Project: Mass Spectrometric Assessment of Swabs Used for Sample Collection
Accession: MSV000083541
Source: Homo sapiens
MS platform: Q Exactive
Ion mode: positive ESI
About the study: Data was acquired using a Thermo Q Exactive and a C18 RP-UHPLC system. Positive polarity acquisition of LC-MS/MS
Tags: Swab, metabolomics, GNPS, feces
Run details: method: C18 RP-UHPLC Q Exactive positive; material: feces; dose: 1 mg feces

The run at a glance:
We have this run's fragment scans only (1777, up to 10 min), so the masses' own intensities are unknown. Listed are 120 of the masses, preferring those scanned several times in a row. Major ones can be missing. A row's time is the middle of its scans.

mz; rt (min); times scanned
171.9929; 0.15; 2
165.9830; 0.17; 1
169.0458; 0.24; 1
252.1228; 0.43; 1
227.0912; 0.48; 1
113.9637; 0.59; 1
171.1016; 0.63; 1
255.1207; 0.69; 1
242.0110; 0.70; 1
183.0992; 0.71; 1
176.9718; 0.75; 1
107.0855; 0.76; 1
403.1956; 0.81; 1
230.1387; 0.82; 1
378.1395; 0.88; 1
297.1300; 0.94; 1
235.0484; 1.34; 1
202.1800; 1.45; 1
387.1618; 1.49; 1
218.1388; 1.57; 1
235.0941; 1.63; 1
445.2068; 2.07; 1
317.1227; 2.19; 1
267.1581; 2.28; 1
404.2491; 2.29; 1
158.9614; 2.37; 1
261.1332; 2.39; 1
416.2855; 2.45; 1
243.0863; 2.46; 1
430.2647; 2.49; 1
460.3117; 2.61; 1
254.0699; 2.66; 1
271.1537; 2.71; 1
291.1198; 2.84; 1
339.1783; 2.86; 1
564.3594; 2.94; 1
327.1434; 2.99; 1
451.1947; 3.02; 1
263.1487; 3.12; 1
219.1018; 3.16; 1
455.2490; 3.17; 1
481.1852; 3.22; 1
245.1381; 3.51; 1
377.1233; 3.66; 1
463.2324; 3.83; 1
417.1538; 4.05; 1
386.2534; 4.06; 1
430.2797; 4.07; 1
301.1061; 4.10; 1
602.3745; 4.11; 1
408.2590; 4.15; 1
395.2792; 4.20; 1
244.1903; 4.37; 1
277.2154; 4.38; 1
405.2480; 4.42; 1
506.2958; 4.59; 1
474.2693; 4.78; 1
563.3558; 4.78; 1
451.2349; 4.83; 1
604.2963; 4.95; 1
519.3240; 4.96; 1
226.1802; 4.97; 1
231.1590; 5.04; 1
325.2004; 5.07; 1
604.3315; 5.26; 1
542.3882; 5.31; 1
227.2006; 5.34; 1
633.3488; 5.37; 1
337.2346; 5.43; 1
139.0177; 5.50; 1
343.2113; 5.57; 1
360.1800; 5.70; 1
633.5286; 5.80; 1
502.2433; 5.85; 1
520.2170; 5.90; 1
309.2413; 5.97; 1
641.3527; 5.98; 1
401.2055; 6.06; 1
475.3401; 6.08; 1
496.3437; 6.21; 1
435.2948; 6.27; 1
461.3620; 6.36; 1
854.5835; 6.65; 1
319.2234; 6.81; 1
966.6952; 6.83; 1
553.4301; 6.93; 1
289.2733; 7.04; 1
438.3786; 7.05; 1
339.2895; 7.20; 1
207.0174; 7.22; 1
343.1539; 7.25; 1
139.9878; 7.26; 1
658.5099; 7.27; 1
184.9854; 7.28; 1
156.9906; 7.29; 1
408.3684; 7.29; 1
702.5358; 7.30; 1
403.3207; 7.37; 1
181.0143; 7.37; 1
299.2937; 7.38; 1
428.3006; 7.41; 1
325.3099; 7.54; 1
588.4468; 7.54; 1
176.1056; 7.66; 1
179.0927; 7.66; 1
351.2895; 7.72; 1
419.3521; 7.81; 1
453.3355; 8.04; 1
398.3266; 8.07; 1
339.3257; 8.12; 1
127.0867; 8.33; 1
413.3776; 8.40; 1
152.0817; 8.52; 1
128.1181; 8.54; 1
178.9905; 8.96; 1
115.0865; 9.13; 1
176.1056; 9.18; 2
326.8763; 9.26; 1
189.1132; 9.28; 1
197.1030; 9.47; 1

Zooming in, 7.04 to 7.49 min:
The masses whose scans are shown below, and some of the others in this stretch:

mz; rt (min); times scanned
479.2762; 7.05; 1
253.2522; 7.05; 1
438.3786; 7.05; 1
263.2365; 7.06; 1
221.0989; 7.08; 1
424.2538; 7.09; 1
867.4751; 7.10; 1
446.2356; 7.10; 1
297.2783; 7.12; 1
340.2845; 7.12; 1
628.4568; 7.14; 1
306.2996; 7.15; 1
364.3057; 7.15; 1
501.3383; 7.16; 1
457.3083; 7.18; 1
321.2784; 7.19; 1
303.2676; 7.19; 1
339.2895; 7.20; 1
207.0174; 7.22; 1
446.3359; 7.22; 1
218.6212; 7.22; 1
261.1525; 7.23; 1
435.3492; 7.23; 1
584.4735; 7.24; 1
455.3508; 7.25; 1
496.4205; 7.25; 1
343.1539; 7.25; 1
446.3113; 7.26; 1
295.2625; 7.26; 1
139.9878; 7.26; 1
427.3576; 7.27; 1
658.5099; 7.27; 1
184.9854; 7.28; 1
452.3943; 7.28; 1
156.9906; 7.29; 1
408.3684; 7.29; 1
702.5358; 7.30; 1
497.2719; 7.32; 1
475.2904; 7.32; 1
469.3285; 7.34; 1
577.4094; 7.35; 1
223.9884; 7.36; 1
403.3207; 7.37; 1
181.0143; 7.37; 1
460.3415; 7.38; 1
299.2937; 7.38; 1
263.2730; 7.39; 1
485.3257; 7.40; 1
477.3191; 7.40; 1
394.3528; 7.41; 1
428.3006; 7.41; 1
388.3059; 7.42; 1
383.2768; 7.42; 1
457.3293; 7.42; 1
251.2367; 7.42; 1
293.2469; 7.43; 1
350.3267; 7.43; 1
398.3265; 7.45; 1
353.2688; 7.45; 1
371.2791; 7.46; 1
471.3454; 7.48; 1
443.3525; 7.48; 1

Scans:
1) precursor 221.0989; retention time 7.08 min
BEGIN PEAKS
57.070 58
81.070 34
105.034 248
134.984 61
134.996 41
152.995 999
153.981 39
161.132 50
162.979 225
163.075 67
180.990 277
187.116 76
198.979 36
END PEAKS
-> Fragments with one fitting formula: 161.132 C12H17+, 57.070 C4H9+.

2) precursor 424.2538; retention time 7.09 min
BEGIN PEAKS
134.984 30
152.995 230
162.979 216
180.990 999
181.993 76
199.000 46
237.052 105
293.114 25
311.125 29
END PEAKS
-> C20H40O7P+; most likely C20H39O7P as [M+H]+. No structure assigned. The selected precursor is its M+1 isotope peak. Confidence 0.79.

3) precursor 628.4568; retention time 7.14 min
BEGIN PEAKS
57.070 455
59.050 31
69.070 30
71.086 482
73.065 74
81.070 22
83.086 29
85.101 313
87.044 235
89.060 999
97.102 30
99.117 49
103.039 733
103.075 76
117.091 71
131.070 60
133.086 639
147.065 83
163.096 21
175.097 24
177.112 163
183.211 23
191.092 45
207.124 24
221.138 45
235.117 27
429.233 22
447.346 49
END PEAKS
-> Fragments with one fitting formula: 131.070 C6H11O3+, 103.039 C4H7O3+, 89.060 C4H9O2+, 87.044 C4H7O2+, 85.101 C6H13+, 73.065 C4H9O+, 71.086 C5H11+, 57.070 C4H9+.

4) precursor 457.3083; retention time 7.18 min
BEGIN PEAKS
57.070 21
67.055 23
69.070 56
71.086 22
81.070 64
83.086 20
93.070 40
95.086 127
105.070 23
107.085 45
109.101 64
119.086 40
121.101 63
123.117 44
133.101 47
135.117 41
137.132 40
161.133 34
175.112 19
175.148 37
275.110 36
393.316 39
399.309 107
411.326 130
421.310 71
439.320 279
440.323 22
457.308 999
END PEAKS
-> Fragments with one fitting formula: 161.133 C12H17+, 137.132 C10H17+, 135.117 C10H15+, 133.101 C10H13+, 123.117 C9H15+, 121.101 C9H13+, 119.086 C9H11+, 109.101 C8H13+, 107.085 C8H11+, 105.070 C8H9+, 95.086 C7H11+, 93.070 C7H9+, 83.086 C6H11+, 81.070 C6H9+, 71.086 C5H11+, 69.070 C5H9+, 67.055 C5H7+, 57.070 C4H9+.

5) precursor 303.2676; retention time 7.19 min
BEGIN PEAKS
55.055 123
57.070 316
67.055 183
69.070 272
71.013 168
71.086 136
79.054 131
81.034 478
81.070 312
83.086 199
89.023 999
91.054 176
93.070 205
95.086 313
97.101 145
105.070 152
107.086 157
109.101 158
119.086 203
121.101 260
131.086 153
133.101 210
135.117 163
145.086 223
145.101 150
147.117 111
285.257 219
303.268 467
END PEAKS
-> Composition C21H35O+; not identified further. Confidence 1.00.
Annotated peaks: 55.055 C4H7+ | 57.070 C4H9+ | 67.055 C5H7+ | 69.070 C5H9+ | 71.086 C5H11+ | 79.054 C6H7+ | 81.034 C5H5O+ | 81.070 C6H9+ | 83.086 C6H11+ | 91.054 C7H7+ | 93.070 C7H9+ | 95.086 C7H11+ | 97.101 C7H13+ | 105.070 C8H9+ | 107.086 C8H11+ | 109.101 C8H13+ | 119.086 C9H11+ | 121.101 C9H13+ | 131.086 C10H11+ | 133.101 C10H13+ | 135.117 C10H15+ | 145.101 C11H13+ | 147.117 C11H15+ | 285.257 C21H33+ (loss of H2O) | 303.268 C21H35O+ (precursor)

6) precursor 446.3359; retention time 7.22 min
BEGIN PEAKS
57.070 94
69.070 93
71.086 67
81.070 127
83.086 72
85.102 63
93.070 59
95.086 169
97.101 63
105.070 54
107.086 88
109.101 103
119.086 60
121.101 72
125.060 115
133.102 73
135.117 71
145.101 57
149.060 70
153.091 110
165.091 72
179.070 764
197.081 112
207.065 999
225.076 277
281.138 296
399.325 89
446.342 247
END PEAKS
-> Fragments with one fitting formula: 145.101 C11H13+, 135.117 C10H15+, 133.102 C10H13+, 121.101 C9H13+, 119.086 C9H11+, 109.101 C8H13+, 107.086 C8H11+, 105.070 C8H9+, 97.101 C7H13+, 95.086 C7H11+, 93.070 C7H9+, 85.102 C6H13+, 83.086 C6H11+, 81.070 C6H9+, 71.086 C5H11+, 69.070 C5H9+, 57.070 C4H9+.

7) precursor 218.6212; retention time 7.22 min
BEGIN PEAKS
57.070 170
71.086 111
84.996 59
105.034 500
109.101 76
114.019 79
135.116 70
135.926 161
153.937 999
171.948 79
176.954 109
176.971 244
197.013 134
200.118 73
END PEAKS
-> No confident match or formula.

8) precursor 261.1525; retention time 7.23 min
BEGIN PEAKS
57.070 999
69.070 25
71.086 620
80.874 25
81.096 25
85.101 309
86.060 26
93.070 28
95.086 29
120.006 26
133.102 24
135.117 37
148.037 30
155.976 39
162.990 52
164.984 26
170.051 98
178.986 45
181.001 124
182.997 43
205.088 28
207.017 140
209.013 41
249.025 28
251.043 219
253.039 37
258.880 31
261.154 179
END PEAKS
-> Tentative composition C13H25O3S+. Confidence 0.64.
Annotated peaks: 57.070 C4H9+ | 71.086 C5H11+ | 85.101 C6H13+ | 261.154 C13H25O3S+ (precursor)

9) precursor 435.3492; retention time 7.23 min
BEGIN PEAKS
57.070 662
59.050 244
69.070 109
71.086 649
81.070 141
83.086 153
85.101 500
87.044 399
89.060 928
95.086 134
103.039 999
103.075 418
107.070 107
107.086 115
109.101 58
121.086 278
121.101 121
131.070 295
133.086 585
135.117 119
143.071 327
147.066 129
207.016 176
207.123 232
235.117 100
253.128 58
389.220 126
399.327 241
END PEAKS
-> Fragments with one fitting formula: 143.071 C7H11O3+, 135.117 C10H15+, 121.101 C9H13+, 121.086 C5H13O3+, 109.101 C8H13+, 107.086 C8H11+, 107.070 C4H11O3+, 103.039 C4H7O3+, 95.086 C7H11+, 89.060 C4H9O2+, 87.044 C4H7O2+, 85.101 C6H13+, 83.086 C6H11+, 81.070 C6H9+, 71.086 C5H11+, 69.070 C5H9+, 59.050 C3H7O+, 57.070 C4H9+.

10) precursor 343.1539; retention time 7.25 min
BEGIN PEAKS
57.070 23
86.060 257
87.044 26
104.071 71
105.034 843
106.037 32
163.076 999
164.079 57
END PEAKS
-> Likely Di(propylene glycol) dibenzoate, CC(COCC(C)OC(=O)c1ccccc1)OC(=O)c1ccccc1 or a close isomer (C20H22O5, [M+H]+). Confidence 0.82.
Structure candidates for C20H22O5 [M+H]+, most likely first: Di(propylene glycol) dibenzoate, CC(COCC(C)OC(=O)c1ccccc1)OC(=O)c1ccccc1 (30%) | 2-(2-benzoyloxypropoxy)propyl benzoate, CC(COC(=O)c1ccccc1)OCC(C)OC(=O)c1ccccc1 (11%) | 3-(3-benzoyloxypropoxy)propyl benzoate, O=C(OCCCOCCCOC(=O)c1ccccc1)c1ccccc1 (10%) | 2-(1-benzoyloxypropan-2-yloxy)propyl benzoate, CC(COC(=O)c1ccccc1)OC(C)COC(=O)c1ccccc1 (9%) | something else (40%)
Annotated peaks: 105.034 C7H5O+ | 163.076 C10H11O2+

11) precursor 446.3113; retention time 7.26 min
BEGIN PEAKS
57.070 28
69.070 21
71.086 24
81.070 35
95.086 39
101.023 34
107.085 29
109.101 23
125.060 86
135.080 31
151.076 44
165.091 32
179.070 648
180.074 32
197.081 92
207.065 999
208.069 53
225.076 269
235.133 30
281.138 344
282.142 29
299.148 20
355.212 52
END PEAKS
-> C23H44NO7+; most likely C23H40O7 as [M+NH4]+. No structure assigned. Confidence 0.77.
Annotated peaks: 125.060 C7H9O2+ | 151.076 C9H11O2+ | 179.070 C10H11O3+ | 197.081 C10H13O4+ | 207.065 C11H11O4+ | 225.076 C11H13O5+

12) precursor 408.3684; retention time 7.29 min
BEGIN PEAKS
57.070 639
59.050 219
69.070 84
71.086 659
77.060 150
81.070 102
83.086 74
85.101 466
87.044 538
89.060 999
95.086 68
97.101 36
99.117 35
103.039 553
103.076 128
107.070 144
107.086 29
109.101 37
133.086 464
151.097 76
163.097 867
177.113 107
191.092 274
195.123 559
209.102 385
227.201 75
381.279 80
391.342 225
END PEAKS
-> [M+NH4]+ of C22H46O5; a weak lead is 2-[2-[2-(2-tetradecoxyethoxy)ethoxy]ethoxy]ethanol, CCCCCCCCCCCCCCOCCOCCOCCOCCO or something close to it. Confidence 0.52. Class: Organooxygen compounds.
Structure candidates for C22H46O5 [M+NH4]+, most likely first: 2-[2-[2-(2-tetradecoxyethoxy)ethoxy]ethoxy]ethanol, CCCCCCCCCCCCCCOCCOCCOCCOCCO (20%) | something else (80%)
Annotated peaks: 57.070 C4H9+ | 59.050 C3H7O+ | 69.070 C5H9+ | 71.086 C5H11+ | 77.060 C3H9O2+ | 81.070 C6H9+ | 83.086 C6H11+ | 85.101 C6H13+ | 87.044 C4H7O2+ | 95.086 C7H11+ | 103.039 C4H7O3+ | 103.076 C5H11O2+ | 107.070 C4H11O3+ | 151.097 C6H15O4+ | 163.097 C7H15O4+ | 195.123 C8H19O5+ | 391.342 C22H47O5+ (loss of NH3)

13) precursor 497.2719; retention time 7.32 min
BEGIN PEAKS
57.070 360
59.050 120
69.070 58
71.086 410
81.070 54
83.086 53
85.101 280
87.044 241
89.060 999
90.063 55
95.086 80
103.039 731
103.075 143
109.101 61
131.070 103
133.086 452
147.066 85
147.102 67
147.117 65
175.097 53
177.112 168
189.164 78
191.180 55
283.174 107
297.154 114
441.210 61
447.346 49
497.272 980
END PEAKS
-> C24H42NaO9+; most likely C24H42O9 as [M+Na]+. No structure assigned. Confidence 0.89. Class: Carboxylic acids and derivatives. Another ion of the same compound would help confirm this.
Annotated peaks: 57.070 C4H9+ | 59.050 C3H7O+ | 69.070 C5H9+ | 71.086 C5H11+ | 81.070 C6H9+ | 83.086 C6H11+ | 85.101 C6H13+ | 87.044 C4H7O2+ | 89.060 C4H9O2+ | 95.086 C7H11+ | 103.039 C4H7O3+ | 103.075 C5H11O2+ | 109.101 C8H13+ | 131.070 C6H11O3+ | 133.086 C6H13O3+ | 147.066 C6H11O4+ | 147.102 C7H15O3+ | 147.117 C11H15+ | 175.097 C8H15O4+ | 177.112 C8H17O4+ | 189.164 C14H21+ | 191.180 C14H23+ | 283.174 C12H27O7+ | 297.154 C12H25O8+ | 441.210 C20H34NaO9+ (loss of C4H8) | 497.272 C24H42NaO9+ (precursor)

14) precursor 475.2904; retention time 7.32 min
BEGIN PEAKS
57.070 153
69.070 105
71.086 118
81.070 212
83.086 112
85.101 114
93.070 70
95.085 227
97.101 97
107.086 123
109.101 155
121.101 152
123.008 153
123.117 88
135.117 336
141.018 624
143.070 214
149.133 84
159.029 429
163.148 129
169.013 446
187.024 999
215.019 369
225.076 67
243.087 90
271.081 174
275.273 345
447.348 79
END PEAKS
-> Appears at about the same time as scan 13, and together they fit one molecule, C24H42O9, as [M+Na]+ there and [M+H]+ here. That would make the ion C24H43O9+.
Annotated peaks: 57.070 C4H9+ | 69.070 C5H9+ | 71.086 C5H11+ | 81.070 C6H9+ | 83.086 C6H11+ | 85.101 C6H13+ | 93.070 C7H9+ | 95.085 C7H11+ | 97.101 C7H13+ | 107.086 C8H11+ | 109.101 C8H13+ | 121.101 C9H13+ | 123.117 C9H15+ | 135.117 C10H15+ | 141.018 C6H5O4+ | 143.070 C7H11O3+ | 149.133 C11H17+ | 159.029 C6H7O5+ | 163.148 C12H19+ | 169.013 C7H5O5+ | 187.024 C7H7O6+ | 215.019 C8H7O7+ | 225.076 C11H13O5+ | 243.087 C11H15O6+ | 275.273 C20H35+

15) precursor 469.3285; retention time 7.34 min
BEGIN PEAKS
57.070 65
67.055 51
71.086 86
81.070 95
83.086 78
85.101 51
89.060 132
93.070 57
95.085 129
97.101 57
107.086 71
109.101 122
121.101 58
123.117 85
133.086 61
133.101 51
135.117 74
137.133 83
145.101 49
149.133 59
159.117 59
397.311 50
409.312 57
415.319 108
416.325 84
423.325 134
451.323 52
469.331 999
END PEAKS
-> Tentative composition C30H45O4+. This scan alone may not settle the call. Confidence 0.84.
Annotated peaks: 57.070 C4H9+ | 67.055 C5H7+ | 71.086 C5H11+ | 81.070 C6H9+ | 83.086 C6H11+ | 85.101 C6H13+ | 93.070 C7H9+ | 95.085 C7H11+ | 97.101 C7H13+ | 107.086 C8H11+ | 109.101 C8H13+ | 121.101 C9H13+ | 123.117 C9H15+ | 133.101 C10H13+ | 135.117 C10H15+ | 137.133 C10H17+ | 145.101 C11H13+ | 149.133 C11H17+ | 159.117 C12H15+ | 397.311 C27H41O2+ (loss of C3H4O2) | 409.312 C28H41O2+ (loss of C2H4O2) | 415.319 C27H43O3+ (loss of C3H2O) | 423.325 C29H43O2+ (loss of CH2O2) | 451.323 C30H43O3+ (loss of H2O) | 469.331 C30H45O4+ (precursor)

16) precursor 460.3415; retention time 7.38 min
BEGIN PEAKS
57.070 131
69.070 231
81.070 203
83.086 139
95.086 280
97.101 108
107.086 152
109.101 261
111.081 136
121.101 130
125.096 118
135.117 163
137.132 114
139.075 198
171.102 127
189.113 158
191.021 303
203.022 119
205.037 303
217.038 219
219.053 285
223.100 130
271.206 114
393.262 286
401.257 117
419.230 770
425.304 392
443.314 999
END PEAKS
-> Tentative composition C28H46NO4+. Confidence 0.83.
Annotated peaks: 57.070 C4H9+ | 69.070 C5H9+ | 81.070 C6H9+ | 83.086 C6H11+ | 95.086 C7H11+ | 97.101 C7H13+ | 107.086 C8H11+ | 109.101 C8H13+ | 111.081 C7H11O+ | 121.101 C9H13+ | 125.096 C8H13O+ | 135.117 C10H15+ | 137.132 C10H17+ | 139.075 C8H11O2+ | 171.102 C9H15O3+ | 189.113 C9H17O4+ | 223.100 C15H13NO+• | 271.206 C19H27O+ | 425.304 C28H41O3+ (loss of H2O + NH3) | 443.314 C28H43O4+ (loss of NH3)

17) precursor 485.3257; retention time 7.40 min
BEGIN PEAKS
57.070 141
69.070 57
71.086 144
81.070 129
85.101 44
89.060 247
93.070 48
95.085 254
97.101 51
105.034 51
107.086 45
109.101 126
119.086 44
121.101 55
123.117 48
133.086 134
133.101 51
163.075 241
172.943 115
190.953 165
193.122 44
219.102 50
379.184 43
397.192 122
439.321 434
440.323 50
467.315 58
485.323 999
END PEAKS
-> Losses from the precursor: H2O to 467.315, CH2O2 to 439.321. Fragments with one fitting formula: 133.101 C10H13+, 123.117 C9H15+, 121.101 C9H13+, 119.086 C9H11+, 109.101 C8H13+, 107.086 C8H11+, 97.101 C7H13+, 95.085 C7H11+, 93.070 C7H9+, 89.060 C4H9O2+, 85.101 C6H13+, 81.070 C6H9+, 71.086 C5H11+, 69.070 C5H9+, 57.070 C4H9+.

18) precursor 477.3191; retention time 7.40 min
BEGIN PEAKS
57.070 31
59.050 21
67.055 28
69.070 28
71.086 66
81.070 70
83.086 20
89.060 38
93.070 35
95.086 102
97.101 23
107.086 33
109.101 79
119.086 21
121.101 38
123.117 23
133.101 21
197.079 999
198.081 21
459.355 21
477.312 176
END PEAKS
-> Tentative composition C26H46NaO6+. Confidence 0.68.
Annotated peaks: 71.086 C5H11+ | 81.070 C6H9+ | 95.086 C7H11+ | 109.101 C8H13+ | 197.079 C8H14NaO4+

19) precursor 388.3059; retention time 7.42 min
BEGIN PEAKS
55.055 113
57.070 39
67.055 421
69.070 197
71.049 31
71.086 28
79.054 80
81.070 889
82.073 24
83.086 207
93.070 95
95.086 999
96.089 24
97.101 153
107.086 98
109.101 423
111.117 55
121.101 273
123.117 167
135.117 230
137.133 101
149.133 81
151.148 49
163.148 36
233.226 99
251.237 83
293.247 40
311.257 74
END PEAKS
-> [M+NH4]+ of C21H38O5; a weak lead is 1,4r-diacetoxy-2r-hydroxy-n-heptadeca-16-ene, C=CCCCCCCCCCCCC(CC(O)COC(C)=O)OC(C)=O or something close to it. Confidence 0.51.
Structure candidates for C21H38O5 [M+NH4]+, most likely first: 1,4r-diacetoxy-2r-hydroxy-n-heptadeca-16-ene, C=CCCCCCCCCCCCC(CC(O)COC(C)=O)OC(C)=O (23%) | 1,2r-diacetoxy-4r-hydroxy-n-heptadeca-16-ene, C=CCCCCCCCCCCCC(O)CC(COC(C)=O)OC(C)=O (10%) | [(2R,4R)-2-acetyloxy-1-hydroxyheptadec-16-en-4-yl] acetate, C=CCCCCCCCCCCCC(CC(CO)OC(C)=O)OC(C)=O (6%) | something else (61%)
Annotated peaks: 55.055 C4H7+ | 67.055 C5H7+ | 69.070 C5H9+ | 79.054 C6H7+ | 81.070 C6H9+ | 83.086 C6H11+ | 93.070 C7H9+ | 95.086 C7H11+ | 97.101 C7H13+ | 107.086 C8H11+ | 109.101 C8H13+ | 111.117 C8H15+ | 121.101 C9H13+ | 123.117 C9H15+ | 135.117 C10H15+ | 137.133 C10H17+ | 149.133 C11H17+ | 151.148 C11H19+ | 251.237 C17H31O+ | 311.257 C19H35O3+ (loss of C2H7NO2)

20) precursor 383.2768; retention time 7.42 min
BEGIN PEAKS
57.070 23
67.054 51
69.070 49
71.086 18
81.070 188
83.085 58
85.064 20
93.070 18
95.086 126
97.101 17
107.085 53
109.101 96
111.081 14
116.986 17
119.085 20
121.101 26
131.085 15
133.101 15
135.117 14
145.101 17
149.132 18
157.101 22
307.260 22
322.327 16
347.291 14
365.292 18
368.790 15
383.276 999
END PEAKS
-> Fragments with one fitting formula: 157.101 C12H13+, 149.132 C11H17+, 145.101 C11H13+, 135.117 C10H15+, 133.101 C10H13+, 131.085 C10H11+, 121.101 C9H13+, 119.085 C9H11+, 109.101 C8H13+, 107.085 C8H11+, 97.101 C7H13+, 95.086 C7H11+, 93.070 C7H9+, 83.085 C6H11+, 81.070 C6H9+, 71.086 C5H11+, 69.070 C5H9+, 67.054 C5H7+, 57.070 C4H9+. Tentative formulas, best first: C22H39O5+, score 0.27.

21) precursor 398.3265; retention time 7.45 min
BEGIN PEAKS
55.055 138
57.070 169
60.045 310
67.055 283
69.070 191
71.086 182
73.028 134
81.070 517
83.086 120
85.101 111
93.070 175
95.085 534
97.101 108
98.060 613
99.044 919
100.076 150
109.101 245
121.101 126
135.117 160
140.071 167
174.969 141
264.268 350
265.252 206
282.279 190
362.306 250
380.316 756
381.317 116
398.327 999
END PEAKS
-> Tentative composition C23H44NO4+. Confidence 0.89.
Annotated peaks: 55.055 C4H7+ | 57.070 C4H9+ | 60.045 C2H6NO+ | 67.055 C5H7+ | 69.070 C5H9+ | 71.086 C5H11+ | 73.028 C3H5O2+ | 81.070 C6H9+ | 83.086 C6H11+ | 85.101 C6H13+ | 93.070 C7H9+ | 95.085 C7H11+ | 97.101 C7H13+ | 98.060 C5H8NO+ | 99.044 C5H7O2+ | 100.076 C5H10NO+ | 109.101 C8H13+ | 121.101 C9H13+ | 135.117 C10H15+ | 140.071 C7H10NO2+ | 264.268 C18H34N+ | 265.252 C18H33O+ | 282.279 C18H36NO+ | 362.306 C23H40NO2+ (loss of 2 H2O) | 380.316 C23H42NO3+ (loss of H2O) | 398.327 C23H44NO4+ (precursor)

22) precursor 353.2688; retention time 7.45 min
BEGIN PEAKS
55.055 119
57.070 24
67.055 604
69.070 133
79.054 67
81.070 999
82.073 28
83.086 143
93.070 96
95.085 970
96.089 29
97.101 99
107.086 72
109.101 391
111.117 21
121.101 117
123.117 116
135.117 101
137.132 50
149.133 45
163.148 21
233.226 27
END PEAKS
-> Appears at about the same time as scan 19, and the two masses fit one molecule, C21H38O5, as [M+NH4]+ there and [M+H-H2O]+ here. From this scan alone: Likely the lipid MG 18:3 (C21H36O4, [M+H]+). Confidence 0.86.
Annotated peaks: 55.055 C4H7+ | 67.055 C5H7+ | 69.070 C5H9+ | 79.054 C6H7+ | 81.070 C6H9+ | 83.086 C6H11+ | 93.070 C7H9+ | 95.085 C7H11+ | 97.101 C7H13+ | 107.086 C8H11+ | 109.101 C8H13+ | 121.101 C9H13+ | 123.117 C9H15+ | 135.117 C10H15+ | 137.132 C10H17+ | 149.133 C11H17+

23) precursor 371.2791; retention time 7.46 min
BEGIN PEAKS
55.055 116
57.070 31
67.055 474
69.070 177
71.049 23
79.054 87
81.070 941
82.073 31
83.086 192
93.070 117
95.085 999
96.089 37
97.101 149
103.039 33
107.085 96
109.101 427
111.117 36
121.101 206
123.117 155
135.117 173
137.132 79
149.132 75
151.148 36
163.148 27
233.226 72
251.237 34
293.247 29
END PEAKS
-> Elutes with scan 19, and the two masses fit one molecule, C21H38O5, as [M+NH4]+ there and [M+H]+ here. The ion is then C21H39O5+.
Annotated peaks: 55.055 C4H7+ | 67.055 C5H7+ | 69.070 C5H9+ | 79.054 C6H7+ | 81.070 C6H9+ | 83.086 C6H11+ | 93.070 C7H9+ | 95.085 C7H11+ | 97.101 C7H13+ | 107.085 C8H11+ | 109.101 C8H13+ | 121.101 C9H13+ | 123.117 C9H15+ | 135.117 C10H15+ | 137.132 C10H17+ | 149.132 C11H17+ | 233.226 C17H29+

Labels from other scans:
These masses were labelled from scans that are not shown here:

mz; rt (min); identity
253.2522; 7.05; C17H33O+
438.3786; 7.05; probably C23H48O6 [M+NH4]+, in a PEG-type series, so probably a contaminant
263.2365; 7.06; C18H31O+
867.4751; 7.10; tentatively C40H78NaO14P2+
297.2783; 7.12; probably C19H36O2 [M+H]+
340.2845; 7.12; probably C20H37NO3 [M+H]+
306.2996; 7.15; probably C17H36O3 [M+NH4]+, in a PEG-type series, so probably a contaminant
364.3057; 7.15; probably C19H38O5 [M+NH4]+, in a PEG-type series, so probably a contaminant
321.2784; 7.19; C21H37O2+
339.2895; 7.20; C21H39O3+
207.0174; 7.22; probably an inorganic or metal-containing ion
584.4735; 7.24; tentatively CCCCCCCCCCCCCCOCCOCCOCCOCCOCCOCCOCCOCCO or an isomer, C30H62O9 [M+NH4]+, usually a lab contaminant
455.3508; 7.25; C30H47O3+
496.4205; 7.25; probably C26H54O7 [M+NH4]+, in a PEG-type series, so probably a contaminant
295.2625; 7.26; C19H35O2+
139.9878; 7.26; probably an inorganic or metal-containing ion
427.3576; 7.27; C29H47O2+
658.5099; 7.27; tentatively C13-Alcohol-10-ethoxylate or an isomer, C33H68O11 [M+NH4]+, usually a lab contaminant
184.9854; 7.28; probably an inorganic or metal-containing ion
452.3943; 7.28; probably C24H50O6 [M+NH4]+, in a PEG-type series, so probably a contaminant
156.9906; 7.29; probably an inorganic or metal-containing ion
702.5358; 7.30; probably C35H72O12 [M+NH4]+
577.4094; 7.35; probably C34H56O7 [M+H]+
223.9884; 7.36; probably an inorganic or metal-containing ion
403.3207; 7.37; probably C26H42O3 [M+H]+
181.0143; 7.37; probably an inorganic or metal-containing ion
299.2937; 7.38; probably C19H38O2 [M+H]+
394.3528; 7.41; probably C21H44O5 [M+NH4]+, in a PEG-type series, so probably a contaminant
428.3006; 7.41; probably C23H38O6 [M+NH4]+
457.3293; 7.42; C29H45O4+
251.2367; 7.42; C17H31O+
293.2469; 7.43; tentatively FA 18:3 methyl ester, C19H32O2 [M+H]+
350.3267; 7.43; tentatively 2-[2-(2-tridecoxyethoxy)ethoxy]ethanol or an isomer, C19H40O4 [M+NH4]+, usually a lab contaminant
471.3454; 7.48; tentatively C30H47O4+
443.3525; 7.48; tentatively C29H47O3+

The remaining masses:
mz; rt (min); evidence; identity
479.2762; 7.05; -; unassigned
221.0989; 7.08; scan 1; unassigned
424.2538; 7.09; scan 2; perhaps an isotope peak of C20H40O7P+
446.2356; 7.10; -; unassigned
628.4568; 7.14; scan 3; unassigned
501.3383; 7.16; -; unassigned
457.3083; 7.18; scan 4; unassigned
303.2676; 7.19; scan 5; C21H35O+
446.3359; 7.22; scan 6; unassigned
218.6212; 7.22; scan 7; unassigned
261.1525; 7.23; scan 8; tentatively C13H25O3S+
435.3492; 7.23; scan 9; unassigned
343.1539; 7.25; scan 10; likely Di(propylene glycol) dibenzoate or an isomer, C20H22O5 [M+H]+, usually a lab contaminant
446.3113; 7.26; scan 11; probably C23H40O7 [M+NH4]+
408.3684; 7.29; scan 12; tentatively 2-[2-[2-(2-tetradecoxyethoxy)ethoxy]ethoxy]ethanol or an isomer, C22H46O5 [M+NH4]+, usually a lab contaminant
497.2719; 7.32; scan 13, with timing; probably [M+Na]+ of the molecule that gives 475.2904 (C24H42O9)
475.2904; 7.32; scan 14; probably C24H42O9 [M+H]+
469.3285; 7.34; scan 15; tentatively C30H45O4+
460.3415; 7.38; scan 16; tentatively C28H46NO4+
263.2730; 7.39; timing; probably [M+H-2H2O]+ of the molecule that gives 299.2937 (C19H38O2)
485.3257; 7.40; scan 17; unassigned
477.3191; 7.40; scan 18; tentatively C26H46NaO6+
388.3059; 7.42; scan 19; tentatively 1,4r-diacetoxy-2r-hydroxy-n-heptadeca-16-ene or an isomer, C21H38O5 [M+NH4]+
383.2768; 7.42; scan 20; unassigned
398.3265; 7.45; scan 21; tentatively C23H44NO4+
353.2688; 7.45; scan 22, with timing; likely MG 18:3, C21H36O4 [M+H]+, though it may just be [M+H-H2O]+ of the molecule that gives 388.3059 (tentatively 1,4r-diacetoxy-2r-hydroxy-n-heptadeca-16-ene or an isomer)
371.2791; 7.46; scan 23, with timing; probably [M+H]+ of the molecule that gives 388.3059 (tentatively 1,4r-diacetoxy-2r-hydroxy-n-heptadeca-16-ene or an isomer)

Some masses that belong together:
- At 7.32 min, 2 masses probably come from one molecule, C24H42O9: 475.2904 [M+H]+ and 497.2719 [M+Na]+.
- At 7.38 min, 2 masses probably come from one molecule, C19H38O2: 299.2937 [M+H]+ and 263.2730 [M+H-2H2O]+.
- At 7.42 min, 2 masses probably come from one molecule, tentatively 1,4r-diacetoxy-2r-hydroxy-n-heptadeca-16-ene or an isomer (C21H38O5): 388.3059 [M+NH4]+ and 371.2791 [M+H]+.